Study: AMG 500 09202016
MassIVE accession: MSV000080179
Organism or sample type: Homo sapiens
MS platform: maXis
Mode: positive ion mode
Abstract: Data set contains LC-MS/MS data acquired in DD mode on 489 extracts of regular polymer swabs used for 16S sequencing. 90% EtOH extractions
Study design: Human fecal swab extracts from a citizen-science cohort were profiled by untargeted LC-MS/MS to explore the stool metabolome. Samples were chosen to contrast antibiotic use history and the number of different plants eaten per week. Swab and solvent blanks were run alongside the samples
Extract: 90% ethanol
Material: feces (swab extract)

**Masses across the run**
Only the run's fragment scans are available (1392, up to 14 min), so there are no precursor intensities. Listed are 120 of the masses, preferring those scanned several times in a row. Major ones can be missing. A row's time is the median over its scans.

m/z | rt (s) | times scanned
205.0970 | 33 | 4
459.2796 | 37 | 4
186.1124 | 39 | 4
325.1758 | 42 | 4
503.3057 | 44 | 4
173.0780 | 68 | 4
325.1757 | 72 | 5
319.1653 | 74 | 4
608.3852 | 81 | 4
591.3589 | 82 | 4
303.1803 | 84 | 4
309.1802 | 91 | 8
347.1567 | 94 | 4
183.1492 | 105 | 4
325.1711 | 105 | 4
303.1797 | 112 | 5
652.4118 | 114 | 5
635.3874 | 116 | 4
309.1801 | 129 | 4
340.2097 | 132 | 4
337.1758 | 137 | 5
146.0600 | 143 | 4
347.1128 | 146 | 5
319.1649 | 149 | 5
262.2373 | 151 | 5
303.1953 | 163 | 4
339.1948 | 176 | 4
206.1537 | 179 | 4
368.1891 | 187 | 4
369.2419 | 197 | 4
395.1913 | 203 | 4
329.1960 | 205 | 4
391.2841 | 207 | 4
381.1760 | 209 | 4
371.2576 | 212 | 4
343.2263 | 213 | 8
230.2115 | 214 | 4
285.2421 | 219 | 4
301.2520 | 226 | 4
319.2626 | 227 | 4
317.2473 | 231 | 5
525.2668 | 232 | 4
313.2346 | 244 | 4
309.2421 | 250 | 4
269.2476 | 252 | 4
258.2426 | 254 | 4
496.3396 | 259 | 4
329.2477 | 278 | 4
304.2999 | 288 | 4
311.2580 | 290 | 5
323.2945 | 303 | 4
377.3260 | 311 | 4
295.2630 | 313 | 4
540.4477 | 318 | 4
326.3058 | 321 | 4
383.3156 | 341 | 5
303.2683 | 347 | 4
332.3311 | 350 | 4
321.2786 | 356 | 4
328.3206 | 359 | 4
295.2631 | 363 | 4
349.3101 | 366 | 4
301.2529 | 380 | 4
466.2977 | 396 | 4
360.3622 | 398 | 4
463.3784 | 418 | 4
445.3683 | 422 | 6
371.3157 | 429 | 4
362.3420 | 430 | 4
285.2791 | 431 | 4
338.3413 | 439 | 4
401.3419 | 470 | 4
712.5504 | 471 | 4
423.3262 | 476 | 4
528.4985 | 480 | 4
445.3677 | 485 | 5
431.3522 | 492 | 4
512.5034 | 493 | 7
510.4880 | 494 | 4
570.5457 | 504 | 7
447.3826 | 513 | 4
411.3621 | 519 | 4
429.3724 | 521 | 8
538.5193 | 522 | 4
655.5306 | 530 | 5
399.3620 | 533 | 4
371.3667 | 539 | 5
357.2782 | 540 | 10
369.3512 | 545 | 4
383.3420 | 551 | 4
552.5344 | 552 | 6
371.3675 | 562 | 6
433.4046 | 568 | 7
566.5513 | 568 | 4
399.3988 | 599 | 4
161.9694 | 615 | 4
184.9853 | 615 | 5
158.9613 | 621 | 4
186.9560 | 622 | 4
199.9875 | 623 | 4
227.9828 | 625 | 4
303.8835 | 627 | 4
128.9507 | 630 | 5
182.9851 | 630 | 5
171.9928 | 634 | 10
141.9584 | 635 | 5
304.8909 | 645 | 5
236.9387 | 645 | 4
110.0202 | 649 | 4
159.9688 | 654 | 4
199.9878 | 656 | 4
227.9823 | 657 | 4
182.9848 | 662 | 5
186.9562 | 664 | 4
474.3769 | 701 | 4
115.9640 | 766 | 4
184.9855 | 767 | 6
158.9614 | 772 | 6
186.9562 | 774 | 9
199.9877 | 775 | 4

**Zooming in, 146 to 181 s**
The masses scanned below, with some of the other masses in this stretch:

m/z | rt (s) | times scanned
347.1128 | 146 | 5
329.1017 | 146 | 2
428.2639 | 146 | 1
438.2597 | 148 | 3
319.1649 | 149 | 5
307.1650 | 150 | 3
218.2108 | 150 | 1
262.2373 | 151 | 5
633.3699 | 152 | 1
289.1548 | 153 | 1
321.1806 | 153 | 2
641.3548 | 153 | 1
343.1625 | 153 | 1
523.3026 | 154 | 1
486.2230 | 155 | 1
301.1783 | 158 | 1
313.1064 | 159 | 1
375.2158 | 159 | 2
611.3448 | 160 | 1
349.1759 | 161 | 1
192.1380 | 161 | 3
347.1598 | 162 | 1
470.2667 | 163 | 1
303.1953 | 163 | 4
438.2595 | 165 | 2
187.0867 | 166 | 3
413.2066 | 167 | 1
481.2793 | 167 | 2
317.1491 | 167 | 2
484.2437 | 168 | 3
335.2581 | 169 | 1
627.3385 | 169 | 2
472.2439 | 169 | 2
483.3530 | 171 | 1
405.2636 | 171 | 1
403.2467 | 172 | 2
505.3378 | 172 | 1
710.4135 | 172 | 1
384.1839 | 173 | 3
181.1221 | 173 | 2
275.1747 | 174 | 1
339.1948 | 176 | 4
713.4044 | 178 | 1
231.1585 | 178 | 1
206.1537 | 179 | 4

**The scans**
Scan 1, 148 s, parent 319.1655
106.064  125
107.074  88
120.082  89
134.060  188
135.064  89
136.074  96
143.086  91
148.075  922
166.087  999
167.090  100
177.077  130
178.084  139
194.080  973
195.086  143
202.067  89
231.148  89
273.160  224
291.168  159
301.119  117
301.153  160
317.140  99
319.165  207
Likely formula C17H22N2O4 ([M+H]+, ion C17H23N2O4+).
Peaks:
106.064 = C7H8N+
134.060 = C8H8NO+
143.086 = C11H11+
148.075 = C9H10NO+
166.087 = C9H12NO2+
194.080 = C10H12NO3+
231.148 = C14H19N2O+ loss of C3H4O3
273.160 = C16H21N2O2+ loss of CH2O2
301.153 = C17H21N2O3+ loss of H2O
319.165 = C17H23N2O4+ precursor

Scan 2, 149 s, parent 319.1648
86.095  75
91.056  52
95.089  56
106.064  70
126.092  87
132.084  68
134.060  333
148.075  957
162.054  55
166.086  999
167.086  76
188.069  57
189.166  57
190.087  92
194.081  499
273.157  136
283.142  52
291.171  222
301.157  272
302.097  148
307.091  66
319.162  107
Likely formula C17H22N2O4 ([M+H]+, ion C17H23N2O4+).
Peaks:
106.064 = C7H8N+
134.060 = C8H8NO+
148.075 = C9H10NO+
162.054 = C9H8NO2+
166.086 = C9H12NO2+
194.081 = C10H12NO3+
291.171 = C16H23N2O3+ loss of CO
319.162 = C17H23N2O4+ precursor

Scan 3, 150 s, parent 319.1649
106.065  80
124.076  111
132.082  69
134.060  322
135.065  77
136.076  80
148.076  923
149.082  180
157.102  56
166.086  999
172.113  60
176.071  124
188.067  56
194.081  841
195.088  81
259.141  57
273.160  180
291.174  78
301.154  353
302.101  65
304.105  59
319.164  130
The ion is C17H23N2O4+.
Peaks:
106.065 = C7H8N+
124.076 = C7H10NO+
134.060 = C8H8NO+
136.076 = C8H10NO+
148.076 = C9H10NO+
149.082 = C9H11NO+•
166.086 = C9H12NO2+
194.081 = C10H12NO3+
273.160 = C16H21N2O2+ loss of CH2O2
301.154 = C17H21N2O3+ loss of H2O
319.164 = C17H23N2O4+ precursor

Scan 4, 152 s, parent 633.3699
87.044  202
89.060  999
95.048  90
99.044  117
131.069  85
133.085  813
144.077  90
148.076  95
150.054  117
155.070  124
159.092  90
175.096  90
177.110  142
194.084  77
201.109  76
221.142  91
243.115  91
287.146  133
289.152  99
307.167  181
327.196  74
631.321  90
Low-mass fragments fit 159.092 C10H11N2+, 155.070 C8H11O3+, 99.044 C5H7O2+, 89.060 C4H9O2+, 87.044 C4H7O2+. Commonly read as 89.060 (polyethylene glycol unit), though other structures fit.

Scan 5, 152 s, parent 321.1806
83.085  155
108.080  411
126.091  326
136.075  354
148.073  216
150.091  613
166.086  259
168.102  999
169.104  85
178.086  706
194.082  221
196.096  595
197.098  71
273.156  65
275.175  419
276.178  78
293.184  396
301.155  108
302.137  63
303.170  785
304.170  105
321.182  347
The ion is C17H25N2O4+.
Peaks:
83.085 = C6H11+
108.080 = C7H10N+
126.091 = C7H12NO+
136.075 = C8H10NO+
150.091 = C9H12NO+
166.086 = C9H12NO2+
168.102 = C9H14NO2+
178.086 = C10H12NO2+
196.096 = C10H14NO3+
275.175 = C16H23N2O2+ loss of CH2O2
303.170 = C17H23N2O3+ loss of H2O
321.182 = C17H25N2O4+ precursor

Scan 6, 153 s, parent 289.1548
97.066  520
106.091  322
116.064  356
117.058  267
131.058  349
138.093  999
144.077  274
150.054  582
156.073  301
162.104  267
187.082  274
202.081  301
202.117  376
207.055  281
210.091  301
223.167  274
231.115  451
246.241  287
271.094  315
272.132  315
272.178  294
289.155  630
Tentative composition C16H21N2O3+. This ion alone may not settle the call.

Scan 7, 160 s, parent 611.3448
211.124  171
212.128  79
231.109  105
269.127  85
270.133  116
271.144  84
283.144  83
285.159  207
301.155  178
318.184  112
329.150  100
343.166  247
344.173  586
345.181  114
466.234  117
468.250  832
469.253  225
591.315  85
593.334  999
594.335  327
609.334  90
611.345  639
Likely formula C33H46N4O7 ([M+H]+, ion C33H47N4O7+). Likely class: Tetrapyrroles and derivatives.
Peaks:
211.124 = C14H15N2+
231.109 = C8H15N4O4+
270.133 = C13H20NO5+
271.144 = C16H19N2O2+
283.144 = C17H19N2O2+
285.159 = C17H21N2O2+
301.155 = C17H21N2O3+
329.150 = C18H21N2O4+
343.166 = C19H23N2O4+
344.173 = C19H24N2O4+•
345.181 = C19H25N2O4+
466.234 = C26H32N3O5+
468.250 = C26H34N3O5+
593.334 = C33H45N4O6+ loss of H2O
611.345 = C33H47N4O7+ precursor

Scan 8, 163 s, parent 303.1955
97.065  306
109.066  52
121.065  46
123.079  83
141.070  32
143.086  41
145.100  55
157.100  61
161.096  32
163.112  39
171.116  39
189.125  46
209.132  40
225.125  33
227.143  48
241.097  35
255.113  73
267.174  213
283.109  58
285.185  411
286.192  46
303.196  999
Likely formula C19H26O3 ([M+H]+, ion C19H27O3+).
Ranked candidates for C19H26O3 [M+H]+:
4-Androsten-11beta-ol-3,17-dione, CC12CC(O)C3C(CCC4=CC(=O)CCC43C)C1CCC2=O 31%
9alpha-hydroxy-androst-4-ene-3,17-dione, CC12CCC3(O)C(CCC4=CC(=O)CCC43C)C1CCC2=O 15%
12beta-hydroxyandrost-4-ene-3,17-dione, CC12CCC(=O)C=C1CCC1C2CC(O)C2(C)C(=O)CCC12 13%
CC12CCC3C4(C)CCC(=O)C=C4CCC3(O)C1CCC2=O 10%
none of these 31%
Peaks:
97.065 = C6H9O+
121.065 = C8H9O+
141.070 = C11H9+
143.086 = C11H11+
157.100 = C12H13+
161.096 = C11H13O+
163.112 = C11H15O+
171.116 = C13H15+
209.132 = C16H17+
227.143 = C16H19O+ loss of C3H8O2
267.174 = C19H23O+ loss of 2 H2O
285.185 = C19H25O2+ loss of H2O
286.192 = C19H26O2+•
303.196 = C19H27O3+ precursor

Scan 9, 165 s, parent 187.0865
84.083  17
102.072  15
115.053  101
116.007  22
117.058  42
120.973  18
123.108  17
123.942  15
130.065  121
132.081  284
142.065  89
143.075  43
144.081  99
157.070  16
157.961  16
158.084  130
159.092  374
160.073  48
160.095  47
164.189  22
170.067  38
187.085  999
Likely formula C11H10N2O ([M+H]+, ion C11H11N2O+). Likely class: Indoles and derivatives.
Peaks:
115.053 = C9H7+ loss of C2H4N2O
117.058 = C8H7N+•
130.065 = C9H8N+ loss of C2H3NO
132.081 = C9H10N+ loss of C2HNO
142.065 = C10H8N+ loss of CH3NO
144.081 = C10H10N+ loss of HNCO
158.084 = C10H10N2+•
159.092 = C10H11N2+ loss of CO
187.085 = C11H11N2O+ precursor

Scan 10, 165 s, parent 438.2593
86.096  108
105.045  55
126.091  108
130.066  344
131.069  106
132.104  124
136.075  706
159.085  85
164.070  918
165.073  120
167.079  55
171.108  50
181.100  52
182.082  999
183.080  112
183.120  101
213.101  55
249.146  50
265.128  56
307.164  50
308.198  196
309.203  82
Tentative composition C22H36N3O6+.
Peaks:
86.096 = C5H12N+
105.045 = C6H5N2+
126.091 = C7H12NO+
136.075 = C8H10NO+
164.070 = C9H10NO2+
181.100 = C14H13+
182.082 = C9H12NO3+
183.080 = C13H11O+
213.101 = C13H13N2O+
307.164 = C16H23N2O4+
308.198 = C18H28O4+•

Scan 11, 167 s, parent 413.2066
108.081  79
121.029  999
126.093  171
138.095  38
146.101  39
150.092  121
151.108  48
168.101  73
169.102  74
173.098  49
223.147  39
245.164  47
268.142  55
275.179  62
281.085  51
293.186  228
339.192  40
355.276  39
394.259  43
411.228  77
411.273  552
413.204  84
Likely formula C23H28N2O5 ([M+H]+, ion C23H29N2O5+).
Peaks:
108.081 = C7H10N+
121.029 = C7H5O2+
151.108 = C5H15N2O3+
168.101 = C9H14NO2+
245.164 = C15H21N2O+
275.179 = C21H23+
293.186 = C16H25N2O3+
413.204 = C23H29N2O5+ precursor

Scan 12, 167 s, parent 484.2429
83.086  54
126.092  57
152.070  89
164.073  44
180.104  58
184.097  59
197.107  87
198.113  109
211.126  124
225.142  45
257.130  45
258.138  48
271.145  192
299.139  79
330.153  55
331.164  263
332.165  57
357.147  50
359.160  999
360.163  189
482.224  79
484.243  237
The ion is C26H34N3O6+. Likely class: Tetrapyrroles and derivatives. Possibly formed in the source.
Peaks:
83.086 = C6H11+
126.092 = C7H12NO+
152.070 = C8H10NO2+
184.097 = C9H14NO3+
197.107 = C13H13N2+
198.113 = C10H16NO3+
271.145 = C16H19N2O2+
299.139 = C17H19N2O3+
331.164 = C18H23N2O4+
357.147 = C24H21O3+
359.160 = C19H23N2O5+
484.243 = C26H34N3O6+ precursor

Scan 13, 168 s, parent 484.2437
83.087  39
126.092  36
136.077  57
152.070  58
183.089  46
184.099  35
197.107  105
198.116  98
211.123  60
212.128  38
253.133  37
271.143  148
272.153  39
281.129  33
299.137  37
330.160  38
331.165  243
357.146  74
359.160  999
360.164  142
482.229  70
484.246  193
The ion is C26H34N3O6+. Likely class: Tetrapyrroles and derivatives. Possibly formed in the source.
Peaks:
152.070 = C8H10NO2+
197.107 = C13H13N2+
211.123 = C14H15N2+
271.143 = C16H19N2O2+
331.165 = C18H23N2O4+
359.160 = C19H23N2O5+
484.246 = C26H34N3O6+ precursor

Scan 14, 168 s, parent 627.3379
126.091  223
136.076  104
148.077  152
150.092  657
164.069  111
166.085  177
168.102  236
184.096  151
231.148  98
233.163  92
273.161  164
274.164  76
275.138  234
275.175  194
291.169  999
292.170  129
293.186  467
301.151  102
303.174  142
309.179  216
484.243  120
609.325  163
Likely formula C33H46N4O8 ([M+H]+, ion C33H47N4O8+). Likely class: Tetrapyrroles and derivatives.
Peaks:
126.091 = C7H12NO+
136.076 = C8H10NO+
150.092 = C9H12NO+
164.069 = C7H8N4O+•
166.085 = C9H12NO2+
168.102 = C9H14NO2+
184.096 = C9H14NO3+
231.148 = C14H19N2O+
275.138 = C15H19N2O3+
275.175 = C16H23N2O2+
291.169 = C16H23N2O3+
293.186 = C16H25N2O3+
301.151 = C12H21N4O5+
303.174 = C22H23O+
484.243 = C26H34N3O6+
609.325 = C33H45N4O7+ loss of H2O

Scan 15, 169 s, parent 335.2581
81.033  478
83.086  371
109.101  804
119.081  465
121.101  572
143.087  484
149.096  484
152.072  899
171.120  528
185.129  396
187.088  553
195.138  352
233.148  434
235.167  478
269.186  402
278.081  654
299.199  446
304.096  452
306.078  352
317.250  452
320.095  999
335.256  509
Tentative composition C21H35O3+. Some main peaks are unassigned, so the spectrum may be mixed.

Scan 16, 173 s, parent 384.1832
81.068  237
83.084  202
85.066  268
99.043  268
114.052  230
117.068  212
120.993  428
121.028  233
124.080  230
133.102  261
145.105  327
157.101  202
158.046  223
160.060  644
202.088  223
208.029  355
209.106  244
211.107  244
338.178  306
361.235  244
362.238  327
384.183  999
Precursor loses CH2O2 to 338.178. Low-mass fragments fit 158.046 C7H4N5+, 157.101 C12H13+.

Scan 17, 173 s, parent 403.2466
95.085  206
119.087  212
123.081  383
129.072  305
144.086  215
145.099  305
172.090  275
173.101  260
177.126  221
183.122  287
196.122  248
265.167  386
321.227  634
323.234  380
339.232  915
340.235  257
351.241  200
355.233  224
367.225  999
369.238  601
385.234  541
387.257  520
Tentative composition C24H35O5+. Some main peaks are unassigned, so the spectrum may be mixed.

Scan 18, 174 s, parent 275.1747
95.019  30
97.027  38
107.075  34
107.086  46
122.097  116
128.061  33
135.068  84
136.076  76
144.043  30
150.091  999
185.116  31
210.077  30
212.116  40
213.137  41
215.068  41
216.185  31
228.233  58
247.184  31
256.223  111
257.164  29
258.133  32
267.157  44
Likely formula C16H22N2O2 ([M+H]+, ion C16H23N2O2+).
Peaks:
107.086 = C8H11+
122.097 = C8H12N+
136.076 = C8H10NO+
150.091 = C9H12NO+

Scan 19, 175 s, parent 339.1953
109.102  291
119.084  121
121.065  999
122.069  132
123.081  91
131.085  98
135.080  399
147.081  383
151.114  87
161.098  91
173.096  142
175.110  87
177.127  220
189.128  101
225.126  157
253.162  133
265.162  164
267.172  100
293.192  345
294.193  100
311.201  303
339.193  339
The ion is C22H27O3+. Likely class: Steroids and steroid derivatives.
Peaks:
109.102 = C8H13+
121.065 = C8H9O+
123.081 = C8H11O+
131.085 = C10H11+
135.080 = C9H11O+
147.081 = C10H11O+
173.096 = C12H13O+
177.127 = C12H17O+
189.128 = C13H17O+
311.201 = C21H27O2+ loss of CO
339.193 = C22H27O3+ precursor

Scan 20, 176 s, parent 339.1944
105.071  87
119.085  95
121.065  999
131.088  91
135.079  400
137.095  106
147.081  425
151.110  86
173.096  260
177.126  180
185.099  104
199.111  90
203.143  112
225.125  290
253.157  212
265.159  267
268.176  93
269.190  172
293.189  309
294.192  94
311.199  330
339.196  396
The ion is C22H27O3+. Likely class: Steroids and steroid derivatives.
Peaks:
105.071 = C8H9+
119.085 = C9H11+
121.065 = C8H9O+
147.081 = C10H11O+
173.096 = C12H13O+
177.126 = C12H17O+
199.111 = C14H15O+
203.143 = C14H19O+
265.159 = C19H21O+ loss of C3H6O2
269.190 = C19H25O+ loss of C3H2O2
293.189 = C21H25O+ loss of CH2O2
311.199 = C21H27O2+ loss of CO
339.196 = C22H27O3+ precursor

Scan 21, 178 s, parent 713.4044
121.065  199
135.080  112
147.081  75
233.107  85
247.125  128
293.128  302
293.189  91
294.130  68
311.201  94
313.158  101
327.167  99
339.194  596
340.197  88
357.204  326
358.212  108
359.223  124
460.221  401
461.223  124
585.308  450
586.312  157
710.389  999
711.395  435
Tentative composition C44H57O8+. This ion alone may not settle the call.

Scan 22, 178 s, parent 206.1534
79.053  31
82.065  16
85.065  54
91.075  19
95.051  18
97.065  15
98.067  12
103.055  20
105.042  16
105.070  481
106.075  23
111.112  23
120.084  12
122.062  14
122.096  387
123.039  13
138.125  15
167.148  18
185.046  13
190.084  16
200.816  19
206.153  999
Tentative composition C13H20NO+. The call may need more than this one scan.
Ranked candidates for C13H19NO [M+H]+:
N-(2-phenylethyl)pentanamide, CCCCC(=O)NCCc1ccccc1 14%
3-methyl-n-(2-phenylethyl)butanamide, CC(C)CC(=O)NCCc1ccccc1 13%
none of these 73%
Peaks:
85.065 = C5H9O+
105.070 = C8H9+
122.096 = C8H12N+ loss of C5H8O
206.153 = C13H20NO+ precursor

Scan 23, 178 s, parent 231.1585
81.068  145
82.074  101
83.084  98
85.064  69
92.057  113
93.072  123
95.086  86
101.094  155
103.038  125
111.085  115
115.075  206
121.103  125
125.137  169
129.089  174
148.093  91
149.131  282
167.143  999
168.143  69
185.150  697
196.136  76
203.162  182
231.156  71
Likely formula C12H22O4 ([M+H]+, ion C12H23O4+).

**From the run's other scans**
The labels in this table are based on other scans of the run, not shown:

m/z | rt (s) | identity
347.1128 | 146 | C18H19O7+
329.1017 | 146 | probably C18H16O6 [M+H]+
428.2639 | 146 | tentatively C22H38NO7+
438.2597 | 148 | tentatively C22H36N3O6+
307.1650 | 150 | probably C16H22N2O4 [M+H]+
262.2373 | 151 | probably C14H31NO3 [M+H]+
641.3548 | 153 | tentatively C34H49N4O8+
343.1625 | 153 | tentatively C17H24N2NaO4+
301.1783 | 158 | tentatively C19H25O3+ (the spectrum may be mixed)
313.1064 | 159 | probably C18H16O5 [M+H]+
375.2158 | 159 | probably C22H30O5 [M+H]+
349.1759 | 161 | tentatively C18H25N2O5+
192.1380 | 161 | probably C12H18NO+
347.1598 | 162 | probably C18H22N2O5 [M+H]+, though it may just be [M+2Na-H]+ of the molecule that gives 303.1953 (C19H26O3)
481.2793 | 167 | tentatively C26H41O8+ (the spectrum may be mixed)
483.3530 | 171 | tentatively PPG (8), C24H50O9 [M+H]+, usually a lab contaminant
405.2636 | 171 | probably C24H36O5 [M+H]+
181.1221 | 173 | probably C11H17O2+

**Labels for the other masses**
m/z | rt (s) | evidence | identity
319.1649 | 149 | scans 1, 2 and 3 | probably C17H22N2O4 [M+H]+
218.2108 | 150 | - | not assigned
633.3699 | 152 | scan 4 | not assigned
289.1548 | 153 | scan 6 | tentatively C16H21N2O3+
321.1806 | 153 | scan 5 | C17H25N2O4+
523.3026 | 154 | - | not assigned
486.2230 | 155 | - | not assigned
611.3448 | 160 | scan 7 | probably C33H46N4O7 [M+H]+
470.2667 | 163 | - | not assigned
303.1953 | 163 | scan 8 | probably C19H26O3 [M+H]+
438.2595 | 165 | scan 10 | tentatively C22H36N3O6+
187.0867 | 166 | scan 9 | probably C11H10N2O [M+H]+
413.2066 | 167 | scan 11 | probably C23H28N2O5 [M+H]+
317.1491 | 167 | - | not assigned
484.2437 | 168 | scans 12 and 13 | C26H34N3O6+
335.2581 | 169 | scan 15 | tentatively C21H35O3+ (the spectrum may be mixed)
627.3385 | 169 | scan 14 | probably C33H46N4O8 [M+H]+
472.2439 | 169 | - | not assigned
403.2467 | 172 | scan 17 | tentatively C24H35O5+ (the spectrum may be mixed)
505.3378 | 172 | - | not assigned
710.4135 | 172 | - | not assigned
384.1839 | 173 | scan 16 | not assigned
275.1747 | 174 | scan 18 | probably C16H22N2O2 [M+H]+
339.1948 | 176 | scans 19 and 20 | C22H27O3+
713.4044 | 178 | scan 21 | tentatively C44H57O8+
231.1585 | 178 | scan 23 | probably C12H22O4 [M+H]+
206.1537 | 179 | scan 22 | tentatively C13H20NO+